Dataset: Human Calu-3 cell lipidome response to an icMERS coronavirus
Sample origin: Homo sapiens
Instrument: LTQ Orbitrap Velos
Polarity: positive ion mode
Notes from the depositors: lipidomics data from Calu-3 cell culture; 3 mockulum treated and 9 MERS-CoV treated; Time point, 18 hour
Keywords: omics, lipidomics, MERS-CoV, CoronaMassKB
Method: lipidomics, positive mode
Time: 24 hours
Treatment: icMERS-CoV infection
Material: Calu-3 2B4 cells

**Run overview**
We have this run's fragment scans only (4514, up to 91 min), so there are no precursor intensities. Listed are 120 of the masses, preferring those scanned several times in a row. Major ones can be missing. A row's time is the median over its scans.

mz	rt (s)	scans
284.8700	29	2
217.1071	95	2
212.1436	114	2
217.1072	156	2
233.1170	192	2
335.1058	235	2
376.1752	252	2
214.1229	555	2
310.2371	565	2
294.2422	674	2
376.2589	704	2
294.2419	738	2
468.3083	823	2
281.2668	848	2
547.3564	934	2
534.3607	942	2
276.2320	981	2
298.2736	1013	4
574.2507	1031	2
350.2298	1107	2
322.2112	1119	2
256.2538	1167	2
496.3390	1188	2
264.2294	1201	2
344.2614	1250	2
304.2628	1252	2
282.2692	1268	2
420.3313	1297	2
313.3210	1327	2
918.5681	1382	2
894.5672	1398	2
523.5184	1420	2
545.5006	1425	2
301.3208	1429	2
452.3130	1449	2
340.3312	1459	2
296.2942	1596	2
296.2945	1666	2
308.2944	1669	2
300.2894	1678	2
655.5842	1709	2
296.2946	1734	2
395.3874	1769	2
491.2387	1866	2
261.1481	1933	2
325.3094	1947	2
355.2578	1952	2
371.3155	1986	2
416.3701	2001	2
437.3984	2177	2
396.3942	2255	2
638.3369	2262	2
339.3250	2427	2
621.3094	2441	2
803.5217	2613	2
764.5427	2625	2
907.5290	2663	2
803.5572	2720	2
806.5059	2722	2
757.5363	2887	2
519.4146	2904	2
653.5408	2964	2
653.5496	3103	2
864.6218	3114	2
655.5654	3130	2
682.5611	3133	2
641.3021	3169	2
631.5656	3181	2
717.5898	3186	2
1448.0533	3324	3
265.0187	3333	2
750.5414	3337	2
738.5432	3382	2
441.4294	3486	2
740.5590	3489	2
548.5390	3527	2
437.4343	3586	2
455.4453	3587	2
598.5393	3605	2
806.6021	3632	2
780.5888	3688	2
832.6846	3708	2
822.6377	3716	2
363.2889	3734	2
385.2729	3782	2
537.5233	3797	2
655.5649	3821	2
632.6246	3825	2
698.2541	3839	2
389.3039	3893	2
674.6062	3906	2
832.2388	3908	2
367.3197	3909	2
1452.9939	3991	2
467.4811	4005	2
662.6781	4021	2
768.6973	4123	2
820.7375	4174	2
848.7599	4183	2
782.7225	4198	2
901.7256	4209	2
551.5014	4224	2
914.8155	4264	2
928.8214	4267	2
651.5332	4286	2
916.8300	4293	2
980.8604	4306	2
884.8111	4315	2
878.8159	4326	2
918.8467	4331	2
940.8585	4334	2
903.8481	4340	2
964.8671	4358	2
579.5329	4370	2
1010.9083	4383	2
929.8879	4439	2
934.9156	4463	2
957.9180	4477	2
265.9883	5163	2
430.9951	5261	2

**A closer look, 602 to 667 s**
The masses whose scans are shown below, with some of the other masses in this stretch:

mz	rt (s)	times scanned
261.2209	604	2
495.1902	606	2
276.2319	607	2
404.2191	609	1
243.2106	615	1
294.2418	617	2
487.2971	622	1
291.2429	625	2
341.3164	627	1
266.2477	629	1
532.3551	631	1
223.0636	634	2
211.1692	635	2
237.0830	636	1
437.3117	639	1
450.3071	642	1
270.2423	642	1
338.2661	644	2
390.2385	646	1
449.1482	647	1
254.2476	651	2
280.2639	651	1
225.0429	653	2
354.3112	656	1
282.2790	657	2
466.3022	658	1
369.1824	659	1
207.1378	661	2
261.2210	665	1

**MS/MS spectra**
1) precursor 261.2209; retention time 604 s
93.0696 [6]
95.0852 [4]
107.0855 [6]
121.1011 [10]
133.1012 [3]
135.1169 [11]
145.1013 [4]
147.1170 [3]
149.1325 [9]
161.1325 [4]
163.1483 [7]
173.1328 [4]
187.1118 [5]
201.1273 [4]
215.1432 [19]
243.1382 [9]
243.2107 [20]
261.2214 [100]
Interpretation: Composition C18H29O+; not identified further. Confidence 0.96.
Peak assignments: 93.0696: C7H9+ (loss of C11H20O); 95.0852: C7H11+ (loss of C11H18O); 107.0855: C8H11+ (loss of C10H18O); 121.1011: C9H13+ (loss of C9H16O); 133.1012: C10H13+ (loss of C8H16O); 135.1169: C10H15+ (loss of C8H14O); 145.1013: C11H13+ (loss of C7H16O); 147.1170: C11H15+ (loss of C7H14O); 149.1325: C11H17+ (loss of C7H12O); 161.1325: C12H17+ (loss of C6H12O); 163.1483: C12H19+ (loss of C6H10O); 173.1328: C13H17+ (loss of C5H12O); 243.2107: C18H27+ (loss of H2O); 261.2214: C18H29O+ (precursor)

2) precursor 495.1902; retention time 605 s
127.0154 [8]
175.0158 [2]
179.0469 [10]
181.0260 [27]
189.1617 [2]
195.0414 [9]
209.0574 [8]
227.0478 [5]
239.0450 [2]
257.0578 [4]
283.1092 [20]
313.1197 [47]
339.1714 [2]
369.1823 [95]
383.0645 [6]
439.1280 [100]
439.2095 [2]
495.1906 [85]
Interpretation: Losses from the precursor: C4H8 to 439.1280. Tentative formulas, best first: C21H37O9P2+ 0.77. If right, neutral C21H36O9P2, [M+H]+. Under C21H37O9P2+: peaks explained: 439.1280 C17H29O9P2+, 383.0645 C13H21O9P2+, 369.1823 C19H30O5P+, 313.1197 C15H22O5P+, 283.1092 C14H20O4P+, 227.0478 C10H12O4P+, 209.0574 C7H14O5P+, 195.0414 C6H12O5P+, 181.0260 C5H10O5P+, 179.0469 C6H12O4P+, 127.0154 C2H8O4P+. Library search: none.

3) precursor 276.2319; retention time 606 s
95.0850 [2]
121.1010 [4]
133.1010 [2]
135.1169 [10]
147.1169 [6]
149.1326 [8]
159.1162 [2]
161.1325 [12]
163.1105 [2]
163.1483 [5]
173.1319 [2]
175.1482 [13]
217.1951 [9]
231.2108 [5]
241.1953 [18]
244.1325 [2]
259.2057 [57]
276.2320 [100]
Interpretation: Composition C18H30NO+; not identified further. Confidence 0.98.
Peak assignments: 121.1010: C9H13+ (loss of C9H17NO); 135.1169: C10H15+ (loss of C8H15NO); 147.1169: C11H15+ (loss of C7H15NO); 149.1326: C11H17+ (loss of C7H13NO); 161.1325: C12H17+ (loss of C6H13NO); 163.1483: C12H19+ (loss of C6H11NO); 173.1319: C13H17+ (loss of C5H13NO); 175.1482: C13H19+ (loss of C5H11NO); 217.1951: C16H25+ (loss of C2H5NO); 231.2108: C17H27+ (loss of CH3NO); 241.1953: C18H25+ (loss of H2O + NH3); 259.2057: C18H27O+ (loss of NH3); 276.2320: C18H30NO+ (precursor)

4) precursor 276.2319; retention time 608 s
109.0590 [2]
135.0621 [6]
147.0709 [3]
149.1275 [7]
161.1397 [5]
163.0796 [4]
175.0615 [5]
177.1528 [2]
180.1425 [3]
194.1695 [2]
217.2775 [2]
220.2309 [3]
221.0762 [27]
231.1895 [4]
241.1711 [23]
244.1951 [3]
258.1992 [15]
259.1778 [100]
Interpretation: Composition C18H30NO+; not identified further. This scan alone may not settle the call. Some main peaks are unassigned, so the spectrum may be mixed.

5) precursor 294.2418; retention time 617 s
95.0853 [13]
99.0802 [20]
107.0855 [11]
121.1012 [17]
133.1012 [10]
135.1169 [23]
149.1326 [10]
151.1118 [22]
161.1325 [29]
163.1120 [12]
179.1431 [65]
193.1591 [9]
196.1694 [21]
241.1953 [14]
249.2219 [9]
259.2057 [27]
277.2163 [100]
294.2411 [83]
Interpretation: Composition C18H32NO2+; not identified further. Confidence 0.99.
Peak assignments: 95.0853: C7H11+ (loss of C11H21NO2); 99.0802: C6H11O+ (loss of C12H21NO); 107.0855: C8H11+ (loss of C10H21NO2); 121.1012: C9H13+ (loss of C9H19NO2); 133.1012: C10H13+ (loss of C8H19NO2); 135.1169: C10H15+ (loss of C8H17NO2); 149.1326: C11H17+ (loss of C7H15NO2); 151.1118: C10H15O+ (loss of C8H17NO); 161.1325: C12H17+ (loss of C6H15NO2); 163.1120: C11H15O+ (loss of C7H17NO); 179.1431: C12H19O+ (loss of C6H13NO); 193.1591: C13H21O+ (loss of C5H11NO); 196.1694: C12H22NO+ (loss of C6H10O); 241.1953: C18H25+ (loss of 2 H2O + NH3); 249.2219: C17H29O+ (loss of CH3NO); 259.2057: C18H27O+ (loss of H2O + NH3); 277.2163: C18H29O2+ (loss of NH3); 294.2411: C18H32NO2+ (precursor)

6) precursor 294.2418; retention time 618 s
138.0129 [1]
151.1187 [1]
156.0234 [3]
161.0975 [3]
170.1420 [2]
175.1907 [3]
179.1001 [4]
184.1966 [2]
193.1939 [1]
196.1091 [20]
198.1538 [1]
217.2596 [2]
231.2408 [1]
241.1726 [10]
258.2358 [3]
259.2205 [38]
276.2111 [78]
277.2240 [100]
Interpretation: Composition C18H32NO2+; not identified further. This scan alone may not settle the call. Some main peaks are unassigned, so the spectrum may be mixed.

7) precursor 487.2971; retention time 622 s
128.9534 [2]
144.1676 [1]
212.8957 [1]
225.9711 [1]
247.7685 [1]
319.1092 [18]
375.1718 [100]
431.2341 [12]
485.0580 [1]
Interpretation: [M+H]+ of C29H43O4P; best candidate, uncertain: CC(C)(C)c1cc2c(c(C(C)(C)C)c1)OP(=O)(O)Oc1c(cc(C(C)(C)C)cc1C(C)(C)C)C2. Confidence 0.52.
Candidates for C29H43O4P [M+H]+, with the chance of each: CC(C)(C)c1cc2c(c(C(C)(C)C)c1)OP(=O)(O)Oc1c(cc(C(C)(C)C)cc1C(C)(C)C)C2 (0.52); CC(C)(C)c1ccc2c(C(C)(C)C)c1Cc1c(C(C)(C)C)ccc(c1C(C)(C)C)OP(=O)(O)O2 (0.04); COP1(=O)Oc2c(cc(C(C)(C)C)cc2C(C)(C)C)-c2cc(C(C)(C)C)cc(C(C)(C)C)c2O1 (0.04); CC(C)(C)c1cc2c(c(C(C)(C)C)c1)Cc1c(cc(C(C)(C)C)cc1C(C)(C)C)OP(=O)(O)O2 (0.04); none of these (0.36)
Peak assignments: 319.1092: C17H20O4P+ (loss of C12H24); 375.1718: C21H28O4P+ (loss of C8H16); 431.2341: C25H36O4P+ (loss of C4H8)

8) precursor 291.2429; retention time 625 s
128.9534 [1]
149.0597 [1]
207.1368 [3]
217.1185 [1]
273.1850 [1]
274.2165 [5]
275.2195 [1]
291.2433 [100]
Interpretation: Tentative composition C18H31N2O+. This scan alone may not settle the call.

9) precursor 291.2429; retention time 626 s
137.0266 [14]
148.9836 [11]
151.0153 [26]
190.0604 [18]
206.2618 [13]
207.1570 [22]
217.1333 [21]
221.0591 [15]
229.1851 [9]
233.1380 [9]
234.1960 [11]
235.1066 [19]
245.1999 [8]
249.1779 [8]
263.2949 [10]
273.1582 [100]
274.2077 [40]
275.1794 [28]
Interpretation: Tentative composition C18H31N2O+. This scan alone may not settle the call.

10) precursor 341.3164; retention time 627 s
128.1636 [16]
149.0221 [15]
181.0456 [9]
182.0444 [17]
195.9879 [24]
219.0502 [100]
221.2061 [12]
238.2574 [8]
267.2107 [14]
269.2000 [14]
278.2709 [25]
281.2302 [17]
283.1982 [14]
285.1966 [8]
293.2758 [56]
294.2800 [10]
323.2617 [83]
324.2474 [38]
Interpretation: Tentative composition C20H41N2O2+. This scan alone may not settle the call. Some main peaks are unassigned, so the spectrum may be mixed.

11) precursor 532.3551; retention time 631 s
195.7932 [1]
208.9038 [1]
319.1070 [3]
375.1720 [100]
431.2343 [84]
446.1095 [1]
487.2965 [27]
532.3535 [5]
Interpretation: Losses from the precursor: C2H7N to 487.2965. Tentative formulas, best first: C30H50N3O3S+ 0.10. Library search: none.

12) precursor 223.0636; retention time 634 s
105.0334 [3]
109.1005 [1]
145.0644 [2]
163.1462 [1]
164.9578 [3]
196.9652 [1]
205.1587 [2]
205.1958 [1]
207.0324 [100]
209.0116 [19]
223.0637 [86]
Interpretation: Likely siloxane background ion. Confidence 0.95.

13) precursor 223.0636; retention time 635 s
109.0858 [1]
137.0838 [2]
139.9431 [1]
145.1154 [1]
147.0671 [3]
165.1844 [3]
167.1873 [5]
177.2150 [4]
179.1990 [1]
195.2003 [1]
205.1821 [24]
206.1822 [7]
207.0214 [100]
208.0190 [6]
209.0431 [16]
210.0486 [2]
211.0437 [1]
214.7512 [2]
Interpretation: Likely siloxane background ion. This scan alone may not settle the call. Confidence 0.93.

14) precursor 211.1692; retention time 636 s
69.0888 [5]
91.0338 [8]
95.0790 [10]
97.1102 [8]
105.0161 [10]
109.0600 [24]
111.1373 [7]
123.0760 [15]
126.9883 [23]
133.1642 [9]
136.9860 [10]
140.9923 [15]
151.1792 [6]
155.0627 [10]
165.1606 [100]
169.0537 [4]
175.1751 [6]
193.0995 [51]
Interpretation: Composition C13H23O2+; not identified further. This scan alone may not settle the call. Some main peaks are unassigned, so the spectrum may be mixed.

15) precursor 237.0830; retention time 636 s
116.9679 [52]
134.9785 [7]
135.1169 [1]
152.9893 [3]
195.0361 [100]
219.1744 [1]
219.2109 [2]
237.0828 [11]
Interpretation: Likely inorganic or metal-containing ion. Confidence 0.93.

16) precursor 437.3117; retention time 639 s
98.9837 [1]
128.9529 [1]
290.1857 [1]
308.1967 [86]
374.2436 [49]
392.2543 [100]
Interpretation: Tentative composition C23H41N4O4+. Confidence 0.54.
Peak assignments: 308.1967: C16H26N3O3+ (loss of C7H15NO); 374.2436: C21H32N3O3+; 392.2543: C21H34N3O4+ (loss of C2H7N)

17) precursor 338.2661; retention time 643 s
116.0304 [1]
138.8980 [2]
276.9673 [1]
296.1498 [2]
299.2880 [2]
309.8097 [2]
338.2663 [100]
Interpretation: Tentative composition C18H37NNaO3+. This ion alone may not settle the call.

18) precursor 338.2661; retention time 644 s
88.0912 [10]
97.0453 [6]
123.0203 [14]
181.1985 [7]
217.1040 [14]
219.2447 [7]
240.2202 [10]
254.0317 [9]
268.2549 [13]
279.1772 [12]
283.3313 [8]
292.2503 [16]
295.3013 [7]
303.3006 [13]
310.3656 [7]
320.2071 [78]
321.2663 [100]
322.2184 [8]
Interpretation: Tentative composition C18H37NNaO3+. This ion alone may not settle the call.

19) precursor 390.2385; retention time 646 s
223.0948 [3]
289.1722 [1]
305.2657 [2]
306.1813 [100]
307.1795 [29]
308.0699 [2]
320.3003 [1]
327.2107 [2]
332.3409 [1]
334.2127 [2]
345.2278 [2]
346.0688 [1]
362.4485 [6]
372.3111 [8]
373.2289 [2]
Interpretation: C21H32N3O4+; most likely C21H31N3O4 as [M+H]+. No structure assigned. Confidence 0.75.
Peak assignments: 306.1813: C16H24N3O3+ (loss of C5H8O); 307.1795: C20H23N2O+

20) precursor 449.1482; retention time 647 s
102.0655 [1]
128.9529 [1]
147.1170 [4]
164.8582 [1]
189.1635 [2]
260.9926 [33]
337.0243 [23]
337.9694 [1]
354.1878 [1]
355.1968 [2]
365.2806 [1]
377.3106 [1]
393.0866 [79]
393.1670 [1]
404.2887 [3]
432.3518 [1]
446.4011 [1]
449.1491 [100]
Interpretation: Losses from the precursor: C4H8 to 393.0866. By mass alone: 147.1170 C11H15+. Tentative formulas, best first: C20H25N4O6S+ 0.28. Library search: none.

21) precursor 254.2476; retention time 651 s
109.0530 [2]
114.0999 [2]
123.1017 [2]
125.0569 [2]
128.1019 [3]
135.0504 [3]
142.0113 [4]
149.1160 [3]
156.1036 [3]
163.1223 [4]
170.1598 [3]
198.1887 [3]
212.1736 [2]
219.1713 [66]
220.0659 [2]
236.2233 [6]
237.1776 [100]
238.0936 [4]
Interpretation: Composition C16H32NO+; not identified further. This scan alone may not settle the call. Some main peaks are unassigned, so the spectrum may be mixed.

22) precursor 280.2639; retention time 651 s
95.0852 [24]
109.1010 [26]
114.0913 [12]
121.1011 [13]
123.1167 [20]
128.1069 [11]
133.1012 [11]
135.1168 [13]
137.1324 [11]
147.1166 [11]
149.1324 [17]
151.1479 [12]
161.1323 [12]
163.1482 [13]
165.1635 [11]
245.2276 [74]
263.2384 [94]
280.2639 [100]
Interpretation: Tentative composition C18H34NO+. Confidence 0.84.
Peak assignments: 95.0852: C7H11+ (loss of C11H23NO); 109.1010: C8H13+ (loss of C10H21NO); 114.0913: C6H12NO+ (loss of C12H22); 121.1011: C9H13+ (loss of C9H21NO); 123.1167: C9H15+ (loss of C9H19NO); 128.1069: C7H14NO+ (loss of C11H20); 133.1012: C10H13+; 135.1168: C10H15+ (loss of C8H19NO); 137.1324: C10H17+ (loss of C8H17NO); 147.1166: C11H15+; 149.1324: C11H17+ (loss of C7H17NO); 151.1479: C11H19+ (loss of C7H15NO); 163.1482: C12H19+ (loss of C6H15NO); 165.1635: C12H21+ (loss of C6H13NO); 280.2639: C18H34NO+ (precursor)

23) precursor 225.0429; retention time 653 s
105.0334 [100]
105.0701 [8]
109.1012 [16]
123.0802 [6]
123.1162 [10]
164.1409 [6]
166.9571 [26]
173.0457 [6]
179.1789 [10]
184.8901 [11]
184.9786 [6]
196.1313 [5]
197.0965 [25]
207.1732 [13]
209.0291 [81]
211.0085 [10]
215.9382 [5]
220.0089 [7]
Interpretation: By mass alone: 105.0701 C8H9+. No confident formula. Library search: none.

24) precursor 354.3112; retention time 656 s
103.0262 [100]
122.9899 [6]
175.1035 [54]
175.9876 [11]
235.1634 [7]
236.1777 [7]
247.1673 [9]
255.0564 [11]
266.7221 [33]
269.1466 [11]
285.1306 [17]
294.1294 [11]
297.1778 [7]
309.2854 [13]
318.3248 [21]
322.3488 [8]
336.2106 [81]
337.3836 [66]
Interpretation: Likely siloxane background ion. This scan alone may not settle the call. Confidence 0.93.

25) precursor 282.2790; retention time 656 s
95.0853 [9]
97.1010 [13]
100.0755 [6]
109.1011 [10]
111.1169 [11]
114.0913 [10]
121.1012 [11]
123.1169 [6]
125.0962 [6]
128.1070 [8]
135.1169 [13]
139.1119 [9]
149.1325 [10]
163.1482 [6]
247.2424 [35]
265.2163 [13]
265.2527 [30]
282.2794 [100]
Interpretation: Tentatively the lipid FA 18:1 amide (C18H35NO, [M+H]+). Confidence 0.61.
Peak assignments: 95.0853: C7H11+ (loss of C11H25NO); 97.1010: C7H13+ (loss of C11H23NO); 100.0755: C5H10NO+ (loss of C13H26); 109.1011: C8H13+ (loss of C10H23NO); 111.1169: C8H15+ (loss of C10H21NO); 114.0913: C6H12NO+ (loss of C12H24); 121.1012: C9H13+; 123.1169: C9H15+ (loss of C9H21NO); 125.0962: C8H13O+ (loss of C10H23N); 128.1070: C7H14NO+ (loss of C11H22); 135.1169: C10H15+; 139.1119: C9H15O+ (loss of C9H21N); 149.1325: C11H17+; 247.2424: C18H31+ (loss of H2O + NH3); 265.2527: C18H33O+ (loss of NH3); 282.2794: C18H36NO+ (precursor)

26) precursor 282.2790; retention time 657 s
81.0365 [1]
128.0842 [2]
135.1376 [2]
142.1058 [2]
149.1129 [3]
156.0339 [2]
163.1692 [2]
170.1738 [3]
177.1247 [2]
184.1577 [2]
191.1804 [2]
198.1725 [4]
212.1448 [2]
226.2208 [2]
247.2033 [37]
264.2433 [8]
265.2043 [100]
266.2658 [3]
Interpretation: Tentative composition C18H36NO+. Some main peaks are unassigned, so the spectrum may be mixed.

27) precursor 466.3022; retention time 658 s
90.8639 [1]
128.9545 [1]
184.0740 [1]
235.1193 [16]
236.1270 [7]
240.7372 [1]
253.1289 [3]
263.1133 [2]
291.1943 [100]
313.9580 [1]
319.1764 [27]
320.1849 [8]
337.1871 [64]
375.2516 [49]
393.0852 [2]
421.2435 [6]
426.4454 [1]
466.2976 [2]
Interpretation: No confident formula. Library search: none.

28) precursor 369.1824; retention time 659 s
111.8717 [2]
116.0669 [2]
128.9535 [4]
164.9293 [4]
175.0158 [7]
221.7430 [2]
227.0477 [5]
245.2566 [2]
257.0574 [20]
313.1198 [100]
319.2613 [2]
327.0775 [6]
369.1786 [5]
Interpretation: Tentative composition C21H25N2O4+. This scan alone may not settle the call.

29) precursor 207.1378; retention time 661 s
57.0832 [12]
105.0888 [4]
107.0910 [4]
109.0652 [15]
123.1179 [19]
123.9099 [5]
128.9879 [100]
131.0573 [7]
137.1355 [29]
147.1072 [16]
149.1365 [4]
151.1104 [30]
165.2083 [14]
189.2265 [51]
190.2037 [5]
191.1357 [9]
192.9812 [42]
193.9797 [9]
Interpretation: Composition C13H19O2+; not identified further. This scan alone may not settle the call. Some main peaks are unassigned, so the spectrum may be mixed.

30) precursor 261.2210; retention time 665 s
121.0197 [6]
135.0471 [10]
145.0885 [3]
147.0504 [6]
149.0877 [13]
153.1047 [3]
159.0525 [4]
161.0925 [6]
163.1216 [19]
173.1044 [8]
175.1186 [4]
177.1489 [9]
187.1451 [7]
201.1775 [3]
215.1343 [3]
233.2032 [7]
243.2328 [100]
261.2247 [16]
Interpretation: Tentative composition C18H29O+. This scan alone may not settle the call. Some main peaks are unassigned, so the spectrum may be mixed.

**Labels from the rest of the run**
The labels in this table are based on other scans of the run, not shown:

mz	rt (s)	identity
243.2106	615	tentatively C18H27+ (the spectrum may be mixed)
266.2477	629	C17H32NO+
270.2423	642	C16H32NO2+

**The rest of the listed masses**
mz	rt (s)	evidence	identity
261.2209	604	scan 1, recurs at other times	C18H29O+ (perhaps background, or a peak's tail)
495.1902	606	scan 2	not assigned
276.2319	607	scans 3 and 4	C18H30NO+
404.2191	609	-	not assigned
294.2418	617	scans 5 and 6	C18H32NO2+
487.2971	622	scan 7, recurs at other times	tentatively CC(C)(C)c1cc2c(c(C(C)(C)C)c1)OP(=O)(O)Oc1c(cc(C(C)(C)C)cc1C(C)(C)C)C2, C29H43O4P [M+H]+, usually a lab contaminant (perhaps background, or a peak's tail)
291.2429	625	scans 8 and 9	tentatively C18H31N2O+
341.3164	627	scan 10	tentatively C20H41N2O2+ (the spectrum may be mixed)
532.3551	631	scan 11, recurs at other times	not assigned (perhaps background, or a peak's tail)
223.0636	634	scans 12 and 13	probably a siloxane background ion
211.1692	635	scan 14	probably C13H23O2+ (the spectrum may be mixed)
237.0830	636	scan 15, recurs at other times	probably an inorganic or metal-containing ion (perhaps background, or a peak's tail)
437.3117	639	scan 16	tentatively C23H41N4O4+
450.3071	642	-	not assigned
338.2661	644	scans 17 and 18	tentatively C18H37NNaO3+
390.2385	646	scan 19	probably C21H31N3O4 [M+H]+
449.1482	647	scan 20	not assigned
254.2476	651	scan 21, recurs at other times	probably C16H32NO+ (the spectrum may be mixed) (perhaps background, or a peak's tail)
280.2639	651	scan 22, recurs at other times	tentatively C18H34NO+ (perhaps background, or a peak's tail)
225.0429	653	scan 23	not assigned
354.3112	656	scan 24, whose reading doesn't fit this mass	not assigned
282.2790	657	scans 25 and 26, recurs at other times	tentatively FA 18:1 amide, C18H35NO [M+H]+, usually a lab contaminant (perhaps background, or a peak's tail)
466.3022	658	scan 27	not assigned
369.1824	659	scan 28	tentatively C21H25N2O4+
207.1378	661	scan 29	probably C13H19O2+ (the spectrum may be mixed)
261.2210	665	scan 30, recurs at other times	tentatively C18H29O+ (the spectrum may be mixed) (perhaps background, or a peak's tail)